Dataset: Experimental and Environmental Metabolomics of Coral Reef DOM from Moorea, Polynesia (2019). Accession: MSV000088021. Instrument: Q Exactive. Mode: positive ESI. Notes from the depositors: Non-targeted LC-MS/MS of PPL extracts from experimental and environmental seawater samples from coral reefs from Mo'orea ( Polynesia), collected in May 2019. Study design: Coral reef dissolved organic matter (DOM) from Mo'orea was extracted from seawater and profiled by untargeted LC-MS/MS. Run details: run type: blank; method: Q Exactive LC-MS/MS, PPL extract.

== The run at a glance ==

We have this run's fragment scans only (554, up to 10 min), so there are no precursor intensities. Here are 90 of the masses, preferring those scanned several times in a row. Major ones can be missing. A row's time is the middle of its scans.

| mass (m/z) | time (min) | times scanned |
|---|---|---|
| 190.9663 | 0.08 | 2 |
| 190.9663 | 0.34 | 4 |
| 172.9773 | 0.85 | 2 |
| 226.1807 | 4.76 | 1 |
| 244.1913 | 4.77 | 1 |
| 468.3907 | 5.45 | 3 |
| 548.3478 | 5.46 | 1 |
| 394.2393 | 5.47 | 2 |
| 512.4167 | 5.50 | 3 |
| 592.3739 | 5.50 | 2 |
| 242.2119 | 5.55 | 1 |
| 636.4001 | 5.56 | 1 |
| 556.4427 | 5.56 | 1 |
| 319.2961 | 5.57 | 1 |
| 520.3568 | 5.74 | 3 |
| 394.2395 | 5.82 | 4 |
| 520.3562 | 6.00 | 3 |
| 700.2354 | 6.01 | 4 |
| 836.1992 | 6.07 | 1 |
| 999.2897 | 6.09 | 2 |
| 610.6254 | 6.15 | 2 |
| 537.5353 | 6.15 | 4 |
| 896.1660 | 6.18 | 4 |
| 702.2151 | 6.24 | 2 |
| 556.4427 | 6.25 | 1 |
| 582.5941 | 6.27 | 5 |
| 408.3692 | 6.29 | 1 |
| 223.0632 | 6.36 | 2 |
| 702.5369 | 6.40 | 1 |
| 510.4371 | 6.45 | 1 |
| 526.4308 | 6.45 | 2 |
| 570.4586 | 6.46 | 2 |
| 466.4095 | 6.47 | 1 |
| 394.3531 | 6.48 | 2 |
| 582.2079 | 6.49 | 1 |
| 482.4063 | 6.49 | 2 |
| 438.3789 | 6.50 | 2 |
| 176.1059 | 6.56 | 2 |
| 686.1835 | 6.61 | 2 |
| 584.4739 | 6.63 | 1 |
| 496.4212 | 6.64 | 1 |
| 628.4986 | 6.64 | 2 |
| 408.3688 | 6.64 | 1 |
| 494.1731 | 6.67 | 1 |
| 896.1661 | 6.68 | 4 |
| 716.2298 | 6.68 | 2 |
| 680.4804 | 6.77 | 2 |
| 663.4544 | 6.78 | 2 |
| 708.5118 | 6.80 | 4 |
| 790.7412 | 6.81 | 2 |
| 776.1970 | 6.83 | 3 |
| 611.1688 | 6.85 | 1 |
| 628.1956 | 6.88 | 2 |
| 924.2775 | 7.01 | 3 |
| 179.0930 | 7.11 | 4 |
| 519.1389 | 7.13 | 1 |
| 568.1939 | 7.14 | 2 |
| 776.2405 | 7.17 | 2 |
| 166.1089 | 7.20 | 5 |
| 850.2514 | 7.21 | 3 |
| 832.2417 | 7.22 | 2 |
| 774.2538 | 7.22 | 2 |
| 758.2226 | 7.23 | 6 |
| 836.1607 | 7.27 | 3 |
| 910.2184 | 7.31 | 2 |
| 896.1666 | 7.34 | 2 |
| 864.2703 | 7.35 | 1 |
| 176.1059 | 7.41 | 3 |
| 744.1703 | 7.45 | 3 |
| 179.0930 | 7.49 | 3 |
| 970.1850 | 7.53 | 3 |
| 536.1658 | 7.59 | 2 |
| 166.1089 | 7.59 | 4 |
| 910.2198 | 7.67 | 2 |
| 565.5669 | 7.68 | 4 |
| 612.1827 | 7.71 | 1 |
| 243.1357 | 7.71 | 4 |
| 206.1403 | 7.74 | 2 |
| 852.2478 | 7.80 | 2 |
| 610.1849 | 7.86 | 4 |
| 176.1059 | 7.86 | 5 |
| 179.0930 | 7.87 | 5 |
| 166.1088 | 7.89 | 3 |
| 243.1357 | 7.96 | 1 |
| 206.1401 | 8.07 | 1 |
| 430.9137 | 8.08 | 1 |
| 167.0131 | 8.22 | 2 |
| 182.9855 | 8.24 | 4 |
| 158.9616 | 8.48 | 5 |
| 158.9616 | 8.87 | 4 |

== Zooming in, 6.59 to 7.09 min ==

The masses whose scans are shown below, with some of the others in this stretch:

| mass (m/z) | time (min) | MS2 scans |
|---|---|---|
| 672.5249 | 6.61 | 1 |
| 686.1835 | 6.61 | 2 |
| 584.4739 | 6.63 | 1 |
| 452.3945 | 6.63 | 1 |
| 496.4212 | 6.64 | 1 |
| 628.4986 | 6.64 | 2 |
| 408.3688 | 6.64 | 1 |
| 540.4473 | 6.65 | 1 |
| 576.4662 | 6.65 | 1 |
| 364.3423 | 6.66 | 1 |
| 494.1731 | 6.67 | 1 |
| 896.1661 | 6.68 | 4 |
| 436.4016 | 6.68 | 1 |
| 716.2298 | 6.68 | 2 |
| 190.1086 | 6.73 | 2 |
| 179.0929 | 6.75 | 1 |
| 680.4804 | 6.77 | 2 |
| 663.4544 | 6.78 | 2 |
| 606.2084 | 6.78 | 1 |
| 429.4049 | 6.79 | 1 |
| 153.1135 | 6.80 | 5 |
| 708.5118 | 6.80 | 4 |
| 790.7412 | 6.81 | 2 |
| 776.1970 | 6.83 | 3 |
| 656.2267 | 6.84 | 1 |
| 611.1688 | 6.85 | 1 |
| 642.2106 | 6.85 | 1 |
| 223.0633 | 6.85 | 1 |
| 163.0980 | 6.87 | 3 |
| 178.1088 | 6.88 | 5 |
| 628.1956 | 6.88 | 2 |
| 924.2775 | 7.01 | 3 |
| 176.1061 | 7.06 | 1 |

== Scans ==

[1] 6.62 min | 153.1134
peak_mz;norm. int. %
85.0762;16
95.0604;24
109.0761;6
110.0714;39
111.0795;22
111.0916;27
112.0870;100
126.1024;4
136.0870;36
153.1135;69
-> The ion is C7H13N4+.
Peak formulas, by exact mass: 153.1135 C7H13N4+ precursor | 136.0870 C7H10N3+ | 126.1024 C6H12N3+ | 112.0870 C5H10N3+ | 111.0916 C6H11N2+ | 110.0714 C5H8N3+ | 109.0761 C6H9N2+ | 95.0604 C5H7N2+ | 85.0762 C4H9N2+

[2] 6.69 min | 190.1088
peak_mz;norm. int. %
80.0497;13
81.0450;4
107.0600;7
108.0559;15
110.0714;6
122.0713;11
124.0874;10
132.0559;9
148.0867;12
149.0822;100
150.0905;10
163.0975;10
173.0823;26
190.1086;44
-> The ion is C9H12N5+.
Peak formulas, by exact mass: 190.1086 C9H12N5+ precursor | 173.0823 C9H9N4+ | 163.0975 C8H11N4+ | 150.0905 C7H10N4+• | 149.0822 C7H9N4+ | 148.0867 C8H10N3+ | 132.0559 C7H6N3+ | 124.0874 C6H10N3+ | 122.0713 C6H8N3+ | 110.0714 C5H8N3+ | 108.0559 C5H6N3+ | 107.0600 C6H7N2+ | 81.0450 C4H5N2+ | 80.0497 C5H6N+

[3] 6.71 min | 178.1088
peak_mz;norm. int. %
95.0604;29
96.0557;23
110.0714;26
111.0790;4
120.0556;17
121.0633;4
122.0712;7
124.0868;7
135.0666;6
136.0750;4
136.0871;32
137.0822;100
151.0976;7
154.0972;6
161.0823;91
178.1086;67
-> The ion is C8H12N5+.
Peak formulas, by exact mass: 178.1086 C8H12N5+ precursor | 161.0823 C8H9N4+ | 151.0976 C7H11N4+ | 137.0822 C6H9N4+ | 136.0871 C7H10N3+ | 135.0666 C6H7N4+ | 124.0868 C6H10N3+ | 122.0712 C6H8N3+ | 120.0556 C6H6N3+ | 110.0714 C5H8N3+ | 96.0557 C4H6N3+ | 95.0604 C5H7N2+

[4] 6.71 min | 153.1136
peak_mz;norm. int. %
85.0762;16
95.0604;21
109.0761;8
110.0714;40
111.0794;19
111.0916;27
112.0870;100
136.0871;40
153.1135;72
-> The ion is C7H13N4+.
Peak formulas, by exact mass: 153.1135 C7H13N4+ precursor | 136.0871 C7H10N3+ | 112.0870 C5H10N3+ | 111.0916 C6H11N2+ | 110.0714 C5H8N3+ | 109.0761 C6H9N2+ | 95.0604 C5H7N2+ | 85.0762 C4H9N2+

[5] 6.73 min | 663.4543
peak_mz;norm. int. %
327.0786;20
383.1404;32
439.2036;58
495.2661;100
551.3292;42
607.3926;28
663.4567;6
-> [M+H]+ of Tris(2,4-di-tert-butylphenyl)phosphate (C42H63O4P); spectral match. c1(C(C)(C)C)cc(C(C)(C)C)ccc1OP(=O)(Oc1ccc(C(C)(C)C)cc1C(C)(C)C)Oc1ccc(C(C)(C)C)cc1C(C)(C)C. Compound class: Organic acids and derivatives / Organic phosphoric acids and derivatives.
Peak formulas, by exact mass: 663.4567 C42H64O4P+ precursor | 607.3926 C38H56O4P+ | 551.3292 C34H48O4P+ | 495.2661 C30H40O4P+ | 439.2036 C26H32O4P+ | 383.1404 C22H24O4P+

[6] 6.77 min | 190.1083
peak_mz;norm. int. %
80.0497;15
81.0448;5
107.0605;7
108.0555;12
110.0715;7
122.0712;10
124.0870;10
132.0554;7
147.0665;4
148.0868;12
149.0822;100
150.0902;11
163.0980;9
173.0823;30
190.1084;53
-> The ion is C9H12N5+.
Peak formulas, by exact mass: 190.1084 C9H12N5+ precursor | 173.0823 C9H9N4+ | 163.0980 C8H11N4+ | 150.0902 C7H10N4+• | 149.0822 C7H9N4+ | 148.0868 C8H10N3+ | 147.0665 C7H7N4+ | 132.0554 C7H6N3+ | 124.0870 C6H10N3+ | 122.0712 C6H8N3+ | 110.0715 C5H8N3+ | 108.0555 C5H6N3+ | 107.0605 C6H7N2+ | 81.0448 C4H5N2+ | 80.0497 C5H6N+

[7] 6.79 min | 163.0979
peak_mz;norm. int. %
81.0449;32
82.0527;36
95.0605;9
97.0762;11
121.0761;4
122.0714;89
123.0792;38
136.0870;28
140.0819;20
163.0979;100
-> The ion is C8H11N4+.
Peak formulas, by exact mass: 163.0979 C8H11N4+ precursor | 136.0870 C7H10N3+ | 123.0792 C6H9N3+• | 122.0714 C6H8N3+ | 121.0761 C7H9N2+ | 97.0762 C5H9N2+ | 95.0605 C5H7N2+ | 81.0449 C4H5N2+

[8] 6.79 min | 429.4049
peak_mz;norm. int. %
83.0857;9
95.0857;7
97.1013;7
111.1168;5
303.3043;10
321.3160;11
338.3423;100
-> The ion is C25H53N2O3+.
Peak formulas, by exact mass: 338.3423 C22H44NO+ | 321.3160 C22H41O+ | 303.3043 C22H39+ | 111.1168 C8H15+ | 97.1013 C7H13+ | 95.0857 C7H11+ | 83.0857 C6H11+

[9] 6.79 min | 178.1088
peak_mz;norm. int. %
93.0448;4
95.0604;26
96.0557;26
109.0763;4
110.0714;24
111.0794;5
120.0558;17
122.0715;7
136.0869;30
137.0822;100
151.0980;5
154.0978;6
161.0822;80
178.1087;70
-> The ion is C8H12N5+.
Peak formulas, by exact mass: 178.1087 C8H12N5+ precursor | 161.0822 C8H9N4+ | 151.0980 C7H11N4+ | 137.0822 C6H9N4+ | 136.0869 C7H10N3+ | 122.0715 C6H8N3+ | 120.0558 C6H6N3+ | 110.0714 C5H8N3+ | 109.0763 C6H9N2+ | 96.0557 C4H6N3+ | 95.0604 C5H7N2+ | 93.0448 C5H5N2+

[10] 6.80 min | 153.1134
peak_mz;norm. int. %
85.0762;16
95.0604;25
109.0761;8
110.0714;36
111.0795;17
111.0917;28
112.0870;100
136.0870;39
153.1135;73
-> The ion is C7H13N4+.
Peak formulas, by exact mass: 153.1135 C7H13N4+ precursor | 136.0870 C7H10N3+ | 112.0870 C5H10N3+ | 111.0917 C6H11N2+ | 110.0714 C5H8N3+ | 109.0761 C6H9N2+ | 95.0604 C5H7N2+ | 85.0762 C4H9N2+

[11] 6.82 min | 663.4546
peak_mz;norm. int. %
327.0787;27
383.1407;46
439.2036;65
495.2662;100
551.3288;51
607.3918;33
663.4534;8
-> Level 2: Tris(2,4-di-tert-butylphenyl)phosphate | C42H63O4P | [M+H]+ | CC(C)(C)c1ccc(OP(=O)(Oc2ccc(C(C)(C)C)cc2C(C)(C)C)Oc2ccc(C(C)(C)C)cc2C(C)(C)C)c(C(C)(C)C)c1. Belongs to Organic acids and derivatives / Organic phosphoric acids and derivatives.
Peak formulas, by exact mass: 663.4534 C42H64O4P+ precursor | 607.3918 C38H56O4P+ | 551.3288 C34H48O4P+ | 495.2662 C30H40O4P+ | 439.2036 C26H32O4P+ | 383.1407 C22H24O4P+

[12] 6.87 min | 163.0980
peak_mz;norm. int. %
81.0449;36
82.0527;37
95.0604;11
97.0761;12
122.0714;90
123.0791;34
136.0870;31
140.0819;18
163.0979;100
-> The ion is C8H11N4+.
Peak formulas, by exact mass: 163.0979 C8H11N4+ precursor | 136.0870 C7H10N3+ | 123.0791 C6H9N3+• | 122.0714 C6H8N3+ | 97.0761 C5H9N2+ | 95.0604 C5H7N2+ | 81.0449 C4H5N2+

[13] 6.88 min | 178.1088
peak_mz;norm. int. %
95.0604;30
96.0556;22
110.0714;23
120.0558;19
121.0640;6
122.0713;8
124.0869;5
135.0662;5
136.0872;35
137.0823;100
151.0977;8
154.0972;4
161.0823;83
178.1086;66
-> The ion is C8H12N5+.
Peak formulas, by exact mass: 178.1086 C8H12N5+ precursor | 161.0823 C8H9N4+ | 151.0977 C7H11N4+ | 137.0823 C6H9N4+ | 136.0872 C7H10N3+ | 135.0662 C6H7N4+ | 124.0869 C6H10N3+ | 122.0713 C6H8N3+ | 120.0558 C6H6N3+ | 110.0714 C5H8N3+ | 96.0556 C4H6N3+ | 95.0604 C5H7N2+

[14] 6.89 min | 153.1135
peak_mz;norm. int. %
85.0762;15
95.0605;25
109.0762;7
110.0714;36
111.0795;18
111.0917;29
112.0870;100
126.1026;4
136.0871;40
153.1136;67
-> The ion is C7H13N4+.
Peak formulas, by exact mass: 153.1136 C7H13N4+ precursor | 136.0871 C7H10N3+ | 126.1026 C6H12N3+ | 112.0870 C5H10N3+ | 111.0917 C6H11N2+ | 110.0714 C5H8N3+ | 109.0762 C6H9N2+ | 95.0605 C5H7N2+ | 85.0762 C4H9N2+

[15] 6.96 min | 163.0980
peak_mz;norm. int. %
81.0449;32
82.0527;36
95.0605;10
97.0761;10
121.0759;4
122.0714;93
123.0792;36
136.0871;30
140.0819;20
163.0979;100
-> The ion is C8H11N4+.
Peak formulas, by exact mass: 163.0979 C8H11N4+ precursor | 136.0871 C7H10N3+ | 123.0792 C6H9N3+• | 122.0714 C6H8N3+ | 121.0759 C7H9N2+ | 97.0761 C5H9N2+ | 95.0605 C5H7N2+ | 81.0449 C4H5N2+

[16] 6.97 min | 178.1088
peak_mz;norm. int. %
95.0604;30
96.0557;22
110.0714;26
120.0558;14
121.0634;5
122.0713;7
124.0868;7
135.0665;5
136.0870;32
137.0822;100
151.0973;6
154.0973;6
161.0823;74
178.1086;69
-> The ion is C8H12N5+.
Peak formulas, by exact mass: 178.1086 C8H12N5+ precursor | 161.0823 C8H9N4+ | 151.0973 C7H11N4+ | 137.0822 C6H9N4+ | 136.0870 C7H10N3+ | 135.0665 C6H7N4+ | 124.0868 C6H10N3+ | 122.0713 C6H8N3+ | 120.0558 C6H6N3+ | 110.0714 C5H8N3+ | 96.0557 C4H6N3+ | 95.0604 C5H7N2+

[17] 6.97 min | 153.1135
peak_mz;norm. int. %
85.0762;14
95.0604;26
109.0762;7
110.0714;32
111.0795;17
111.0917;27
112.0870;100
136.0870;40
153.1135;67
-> The ion is C7H13N4+.
Peak formulas, by exact mass: 153.1135 C7H13N4+ precursor | 136.0870 C7H10N3+ | 112.0870 C5H10N3+ | 111.0917 C6H11N2+ | 110.0714 C5H8N3+ | 109.0762 C6H9N2+ | 95.0604 C5H7N2+ | 85.0762 C4H9N2+

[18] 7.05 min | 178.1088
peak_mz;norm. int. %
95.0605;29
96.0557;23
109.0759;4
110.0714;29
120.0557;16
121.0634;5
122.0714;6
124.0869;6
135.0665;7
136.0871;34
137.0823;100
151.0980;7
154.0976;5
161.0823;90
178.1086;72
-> The ion is C8H12N5+.
Peak formulas, by exact mass: 178.1086 C8H12N5+ precursor | 161.0823 C8H9N4+ | 151.0980 C7H11N4+ | 137.0823 C6H9N4+ | 136.0871 C7H10N3+ | 135.0665 C6H7N4+ | 124.0869 C6H10N3+ | 122.0714 C6H8N3+ | 120.0557 C6H6N3+ | 110.0714 C5H8N3+ | 109.0759 C6H9N2+ | 96.0557 C4H6N3+ | 95.0605 C5H7N2+

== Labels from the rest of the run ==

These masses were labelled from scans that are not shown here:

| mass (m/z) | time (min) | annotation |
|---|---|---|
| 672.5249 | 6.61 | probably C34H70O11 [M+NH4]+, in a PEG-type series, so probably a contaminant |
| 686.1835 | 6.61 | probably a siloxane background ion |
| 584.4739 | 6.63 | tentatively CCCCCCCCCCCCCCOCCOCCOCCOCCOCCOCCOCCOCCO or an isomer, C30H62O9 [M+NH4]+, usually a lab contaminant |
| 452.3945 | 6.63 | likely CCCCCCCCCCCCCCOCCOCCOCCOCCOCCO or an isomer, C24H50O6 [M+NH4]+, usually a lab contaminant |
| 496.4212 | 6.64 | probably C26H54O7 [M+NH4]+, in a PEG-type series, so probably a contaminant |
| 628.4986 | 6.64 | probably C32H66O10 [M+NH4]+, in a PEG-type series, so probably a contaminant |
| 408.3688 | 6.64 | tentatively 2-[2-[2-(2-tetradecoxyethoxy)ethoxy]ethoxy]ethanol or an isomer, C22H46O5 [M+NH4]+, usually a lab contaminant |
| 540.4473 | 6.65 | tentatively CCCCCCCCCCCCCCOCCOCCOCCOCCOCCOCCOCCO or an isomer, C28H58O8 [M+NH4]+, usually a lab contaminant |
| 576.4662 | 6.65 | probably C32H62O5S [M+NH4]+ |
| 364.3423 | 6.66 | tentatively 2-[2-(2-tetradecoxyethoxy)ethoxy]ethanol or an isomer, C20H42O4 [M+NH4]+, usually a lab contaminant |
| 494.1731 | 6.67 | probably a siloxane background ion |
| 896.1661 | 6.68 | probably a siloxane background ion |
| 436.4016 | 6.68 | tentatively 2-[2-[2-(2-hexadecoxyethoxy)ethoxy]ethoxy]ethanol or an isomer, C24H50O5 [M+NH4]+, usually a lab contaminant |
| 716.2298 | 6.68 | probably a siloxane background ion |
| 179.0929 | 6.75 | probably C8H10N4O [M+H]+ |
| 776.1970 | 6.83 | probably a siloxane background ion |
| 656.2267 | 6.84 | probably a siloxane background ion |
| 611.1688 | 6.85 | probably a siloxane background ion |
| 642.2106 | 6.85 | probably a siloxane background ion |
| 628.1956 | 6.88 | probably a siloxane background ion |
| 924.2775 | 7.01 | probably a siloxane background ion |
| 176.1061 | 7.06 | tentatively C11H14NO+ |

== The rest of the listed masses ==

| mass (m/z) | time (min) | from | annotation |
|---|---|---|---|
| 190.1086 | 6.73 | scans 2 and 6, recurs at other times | C9H12N5+ (perhaps background, or a peak's tail) |
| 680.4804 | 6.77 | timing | probably [M+NH4]+ of the molecule that gives 663.4544 (putatively Tris(2,4-di-tert-butylphenyl)phosphate), usually a lab contaminant |
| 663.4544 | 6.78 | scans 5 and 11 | putatively Tris(2,4-di-tert-butylphenyl)phosphate, C42H63O4P [M+H]+, usually a lab contaminant |
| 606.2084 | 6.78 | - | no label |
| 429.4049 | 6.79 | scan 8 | C25H53N2O3+ |
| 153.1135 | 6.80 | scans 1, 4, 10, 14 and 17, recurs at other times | C7H13N4+ (perhaps background, or a peak's tail) |
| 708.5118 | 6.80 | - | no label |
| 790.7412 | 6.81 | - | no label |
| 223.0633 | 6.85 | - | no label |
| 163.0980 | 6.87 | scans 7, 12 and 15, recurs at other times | C8H11N4+ (perhaps background, or a peak's tail) |
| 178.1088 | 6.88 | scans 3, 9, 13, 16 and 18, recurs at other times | C8H12N5+ (perhaps background, or a peak's tail) |

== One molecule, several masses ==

- At 6.78 min, 2 masses probably come from one molecule, putatively Tris(2,4-di-tert-butylphenyl)phosphate (C42H63O4P), usually a lab contaminant: 663.4544 [M+H]+ and 680.4804 [M+NH4]+.